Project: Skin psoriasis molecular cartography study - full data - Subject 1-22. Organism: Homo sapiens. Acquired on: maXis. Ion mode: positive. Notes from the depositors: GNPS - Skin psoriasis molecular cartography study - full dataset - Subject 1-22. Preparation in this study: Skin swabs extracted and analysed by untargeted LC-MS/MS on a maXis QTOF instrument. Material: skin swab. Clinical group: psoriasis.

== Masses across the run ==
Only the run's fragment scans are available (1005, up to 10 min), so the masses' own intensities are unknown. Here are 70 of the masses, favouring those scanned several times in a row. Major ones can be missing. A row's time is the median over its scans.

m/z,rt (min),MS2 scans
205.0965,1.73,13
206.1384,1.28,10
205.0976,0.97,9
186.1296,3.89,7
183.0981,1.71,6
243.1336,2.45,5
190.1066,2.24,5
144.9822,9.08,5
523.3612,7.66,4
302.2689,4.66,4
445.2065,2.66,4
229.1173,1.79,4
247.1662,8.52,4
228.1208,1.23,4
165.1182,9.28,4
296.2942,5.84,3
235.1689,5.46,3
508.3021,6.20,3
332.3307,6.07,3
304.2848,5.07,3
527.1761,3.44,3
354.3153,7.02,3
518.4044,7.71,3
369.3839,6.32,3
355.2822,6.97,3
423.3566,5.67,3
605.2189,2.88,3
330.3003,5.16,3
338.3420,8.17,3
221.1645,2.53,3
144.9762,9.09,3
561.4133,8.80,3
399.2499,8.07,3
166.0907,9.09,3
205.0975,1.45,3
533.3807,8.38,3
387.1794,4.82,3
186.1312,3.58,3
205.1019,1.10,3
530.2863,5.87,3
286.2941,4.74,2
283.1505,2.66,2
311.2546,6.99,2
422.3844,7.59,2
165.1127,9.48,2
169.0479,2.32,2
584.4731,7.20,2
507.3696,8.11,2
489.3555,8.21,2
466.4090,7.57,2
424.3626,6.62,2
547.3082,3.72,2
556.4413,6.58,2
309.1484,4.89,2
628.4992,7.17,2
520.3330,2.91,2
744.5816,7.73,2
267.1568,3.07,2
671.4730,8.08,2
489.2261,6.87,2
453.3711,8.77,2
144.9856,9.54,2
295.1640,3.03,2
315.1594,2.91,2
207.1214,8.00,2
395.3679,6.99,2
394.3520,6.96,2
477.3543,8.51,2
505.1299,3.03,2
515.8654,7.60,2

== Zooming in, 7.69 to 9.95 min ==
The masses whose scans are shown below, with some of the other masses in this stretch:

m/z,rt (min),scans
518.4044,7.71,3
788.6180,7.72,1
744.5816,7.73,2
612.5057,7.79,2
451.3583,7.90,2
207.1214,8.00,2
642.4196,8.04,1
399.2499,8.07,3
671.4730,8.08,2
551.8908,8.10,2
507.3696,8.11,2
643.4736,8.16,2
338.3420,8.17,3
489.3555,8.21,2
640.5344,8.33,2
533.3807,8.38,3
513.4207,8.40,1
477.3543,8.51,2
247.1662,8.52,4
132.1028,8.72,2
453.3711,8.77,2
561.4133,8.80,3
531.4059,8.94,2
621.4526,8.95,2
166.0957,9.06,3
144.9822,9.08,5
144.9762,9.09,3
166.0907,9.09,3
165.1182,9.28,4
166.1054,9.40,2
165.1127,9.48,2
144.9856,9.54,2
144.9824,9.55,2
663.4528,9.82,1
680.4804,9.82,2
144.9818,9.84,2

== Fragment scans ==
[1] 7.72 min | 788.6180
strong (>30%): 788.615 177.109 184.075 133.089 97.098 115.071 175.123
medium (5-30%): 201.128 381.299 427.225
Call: Lipid: PC 36:1 (C44H86NO8P, [M+H]+).
Peak assignments:
  133.089 = C9H11N+•
  201.128 = C14H17O+
  381.299 = C23H41O4+
  788.615 = precursor

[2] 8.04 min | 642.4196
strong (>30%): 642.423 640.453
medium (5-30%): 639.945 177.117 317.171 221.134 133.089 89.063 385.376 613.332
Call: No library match. No confident formula.

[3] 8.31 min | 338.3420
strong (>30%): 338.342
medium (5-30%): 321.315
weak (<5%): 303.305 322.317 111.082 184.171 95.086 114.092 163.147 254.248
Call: [M+H]+ of FA 22:1 amide, C22H43NO.
Peak assignments:
  95.086 = C7H11+
  114.092 = C6H12NO+
  163.147 = C12H19+
  184.171 = C11H22NO+
  254.248 = C16H32NO+
  303.305 = C22H39+
  321.315 = C22H41O+
  338.342 = precursor

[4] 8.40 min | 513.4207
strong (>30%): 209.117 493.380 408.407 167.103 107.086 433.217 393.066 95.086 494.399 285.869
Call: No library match. No confident formula. Low-mass fragments fit 107.086 C8H11+, 95.086 C7H11+.

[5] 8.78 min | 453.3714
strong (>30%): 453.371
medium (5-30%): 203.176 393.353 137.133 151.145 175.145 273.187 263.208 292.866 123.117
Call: Tentative composition C31H49O2+.

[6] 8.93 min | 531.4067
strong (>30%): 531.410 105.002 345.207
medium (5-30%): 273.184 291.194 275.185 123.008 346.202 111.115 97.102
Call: Tentatively CCCCCCCCCCCCOC(=O)CCSCCC(=O)OCCCCCCC(O)CCCCC or a related isomer (C30H58O5S, [M+H]+). Likely class: Carboxylic acids and derivatives.
Peak assignments:
  97.102 = C7H13+
  105.002 = C3H5O2S+
  273.184 = C18H25O2+
  275.185 = C14H27O5+
  291.194 = C18H27O3+
  345.207 = C18H33O4S+
  531.410 = precursor

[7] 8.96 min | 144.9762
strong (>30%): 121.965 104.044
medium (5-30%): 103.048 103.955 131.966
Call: Likely inorganic or metal-containing ion. This scan alone may not settle the call.

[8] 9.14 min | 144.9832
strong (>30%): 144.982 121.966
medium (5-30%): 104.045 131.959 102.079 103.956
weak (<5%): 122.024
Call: The ion is C5H2N2NaS+. This scan alone may not settle the call. Much of the strong signal is not assigned to this ion.

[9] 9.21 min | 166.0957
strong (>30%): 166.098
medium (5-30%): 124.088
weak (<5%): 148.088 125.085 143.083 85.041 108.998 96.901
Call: Ion C8H12N3O+, likely [M+H]+ of C8H11N3O; structure open.
Structure candidates for C8H11N3O [M+H]+, most likely first:
  CC(=O)Nc1ccc(C)c(N)n1 (in silico) (0.08)
  CC(=O)Nc1cc(C)cc(N)n1 (in silico) (0.04)
  CC(=O)Nc1nc(N)ccc1C (in silico) (0.03)
  something else (0.85)
Peak assignments:
  124.088 = C6H10N3+
  148.088 = C8H10N3+
  166.098 = precursor

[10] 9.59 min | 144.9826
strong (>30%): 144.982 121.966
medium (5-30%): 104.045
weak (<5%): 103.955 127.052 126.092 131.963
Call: Likely inorganic or metal-containing ion.

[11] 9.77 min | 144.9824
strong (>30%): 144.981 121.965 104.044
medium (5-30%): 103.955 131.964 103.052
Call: Likely inorganic or metal-containing ion.

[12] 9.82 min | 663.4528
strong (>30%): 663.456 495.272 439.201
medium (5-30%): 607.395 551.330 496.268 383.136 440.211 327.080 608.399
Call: [M+H]+ of C42H63O4P, probably Tris(2,4-di-tert-butylphenyl)phosphate, CC(C)(C)c1ccc(OP(=O)(Oc2ccc(C(C)(C)C)cc2C(C)(C)C)Oc2ccc(C(C)(C)C)cc2C(C)(C)C)c(C(C)(C)C)c1. Likely class: Organic phosphoric acids and derivatives.
Structure candidates for C42H63O4P [M+H]+, most likely first:
  Tris(2,4-di-tert-butylphenyl)phosphate, CC(C)(C)c1ccc(OP(=O)(Oc2ccc(C(C)(C)C)cc2C(C)(C)C)Oc2ccc(C(C)(C)C)cc2C(C)(C)C)c(C(C)(C)C)c1 (0.79)
  something else (0.21)
Peak assignments:
  439.201 = C26H32O4P+
  440.211 = C26H33O4P+•
  551.330 = C34H48O4P+
  607.395 = C38H56O4P+
  663.456 = precursor

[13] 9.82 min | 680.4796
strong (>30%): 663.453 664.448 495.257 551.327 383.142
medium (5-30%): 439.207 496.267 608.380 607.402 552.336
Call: Comes out with scan 12, and together they fit one molecule, C42H63O4P, as [M+H]+ there and [M+NH4]+ here. That would make the ion C42H67NO4P+.
Peak assignments:
  383.142 = C22H24O4P+
  551.327 = C34H48O4P+
  552.336 = C34H49O4P+•
  663.453 = C42H64O4P+
  664.448 = C41H63NO4P+

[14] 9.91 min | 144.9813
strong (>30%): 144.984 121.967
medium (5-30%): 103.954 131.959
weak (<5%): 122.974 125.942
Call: Likely inorganic or metal-containing ion.

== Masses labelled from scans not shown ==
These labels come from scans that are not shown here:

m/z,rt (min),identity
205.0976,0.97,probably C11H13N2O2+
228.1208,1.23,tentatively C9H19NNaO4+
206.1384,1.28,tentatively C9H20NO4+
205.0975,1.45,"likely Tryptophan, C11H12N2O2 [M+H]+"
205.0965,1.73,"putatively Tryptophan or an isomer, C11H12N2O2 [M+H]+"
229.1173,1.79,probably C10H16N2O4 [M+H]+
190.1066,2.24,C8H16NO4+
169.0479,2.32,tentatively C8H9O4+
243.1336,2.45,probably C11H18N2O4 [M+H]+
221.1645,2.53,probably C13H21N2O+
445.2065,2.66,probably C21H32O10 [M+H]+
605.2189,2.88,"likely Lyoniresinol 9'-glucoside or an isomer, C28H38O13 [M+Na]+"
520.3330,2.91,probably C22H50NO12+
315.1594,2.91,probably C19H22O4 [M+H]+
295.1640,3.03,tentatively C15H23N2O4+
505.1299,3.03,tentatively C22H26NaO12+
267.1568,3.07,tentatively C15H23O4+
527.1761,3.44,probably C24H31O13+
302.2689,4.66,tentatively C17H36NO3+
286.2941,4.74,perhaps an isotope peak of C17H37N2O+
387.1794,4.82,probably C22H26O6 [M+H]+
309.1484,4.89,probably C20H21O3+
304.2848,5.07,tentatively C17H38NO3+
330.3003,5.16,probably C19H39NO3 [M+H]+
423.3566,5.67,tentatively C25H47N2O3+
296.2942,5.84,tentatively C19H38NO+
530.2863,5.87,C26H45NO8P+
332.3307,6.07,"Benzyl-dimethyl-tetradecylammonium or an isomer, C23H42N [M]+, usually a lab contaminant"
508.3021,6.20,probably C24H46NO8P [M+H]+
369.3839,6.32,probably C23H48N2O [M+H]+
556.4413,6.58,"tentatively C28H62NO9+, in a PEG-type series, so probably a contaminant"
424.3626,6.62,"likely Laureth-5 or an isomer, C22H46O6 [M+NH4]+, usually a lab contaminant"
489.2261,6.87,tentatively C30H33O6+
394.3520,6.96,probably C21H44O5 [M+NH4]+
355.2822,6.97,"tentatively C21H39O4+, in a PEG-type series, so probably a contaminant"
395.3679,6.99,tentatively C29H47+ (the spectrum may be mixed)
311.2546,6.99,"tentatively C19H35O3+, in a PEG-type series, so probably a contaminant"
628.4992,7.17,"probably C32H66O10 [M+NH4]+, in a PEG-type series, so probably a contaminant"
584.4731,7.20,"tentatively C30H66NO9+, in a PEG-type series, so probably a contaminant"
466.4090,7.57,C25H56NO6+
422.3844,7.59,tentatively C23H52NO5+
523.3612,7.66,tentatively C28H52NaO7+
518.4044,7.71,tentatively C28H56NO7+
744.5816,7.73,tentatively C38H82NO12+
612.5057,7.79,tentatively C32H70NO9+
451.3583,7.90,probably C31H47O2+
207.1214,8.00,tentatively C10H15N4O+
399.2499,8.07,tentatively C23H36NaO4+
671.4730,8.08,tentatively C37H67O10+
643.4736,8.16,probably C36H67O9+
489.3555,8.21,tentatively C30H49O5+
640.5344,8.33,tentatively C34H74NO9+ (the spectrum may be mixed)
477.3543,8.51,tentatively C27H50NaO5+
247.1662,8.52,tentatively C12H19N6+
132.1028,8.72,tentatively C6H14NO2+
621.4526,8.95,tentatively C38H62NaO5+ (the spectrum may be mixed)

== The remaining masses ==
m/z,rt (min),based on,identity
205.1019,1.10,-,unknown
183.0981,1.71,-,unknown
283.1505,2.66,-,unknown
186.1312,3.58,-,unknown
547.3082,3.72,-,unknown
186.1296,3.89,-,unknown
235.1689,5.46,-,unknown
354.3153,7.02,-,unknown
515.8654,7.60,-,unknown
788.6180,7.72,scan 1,"PC 36:1, C44H86NO8P [M+H]+"
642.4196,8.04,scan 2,unknown
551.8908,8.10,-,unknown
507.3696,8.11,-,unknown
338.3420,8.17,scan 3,"FA 22:1 amide, C22H43NO [M+H]+, usually a lab contaminant"
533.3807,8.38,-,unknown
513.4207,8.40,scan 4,unknown
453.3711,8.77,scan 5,tentatively C31H49O2+
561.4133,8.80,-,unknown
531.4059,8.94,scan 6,"tentatively CCCCCCCCCCCCOC(=O)CCSCCC(=O)OCCCCCCC(O)CCCCC or an isomer, C30H58O5S [M+H]+, usually a lab contaminant"
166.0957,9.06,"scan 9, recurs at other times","probably C8H11N3O [M+H]+ (perhaps background, or a peak's tail)"
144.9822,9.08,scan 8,probably C5H2N2NaS+ (the spectrum may be mixed)
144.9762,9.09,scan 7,probably an inorganic or metal-containing ion
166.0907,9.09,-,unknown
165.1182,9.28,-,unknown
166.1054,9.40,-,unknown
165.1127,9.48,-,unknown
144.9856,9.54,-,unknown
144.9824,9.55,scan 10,probably an inorganic or metal-containing ion
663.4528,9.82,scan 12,"likely Tris(2,4-di-tert-butylphenyl)phosphate, C42H63O4P [M+H]+, usually a lab contaminant"
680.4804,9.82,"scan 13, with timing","probably [M+NH4]+ of the molecule that gives 663.4528 (likely Tris(2,4-di-tert-butylphenyl)phosphate), usually a lab contaminant"
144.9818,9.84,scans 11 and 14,probably an inorganic or metal-containing ion

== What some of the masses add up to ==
- At 9.82 min, 2 masses probably come from one molecule, likely Tris(2,4-di-tert-butylphenyl)phosphate (C42H63O4P), usually a lab contaminant: 663.4528 [M+H]+ and 680.4804 [M+NH4]+.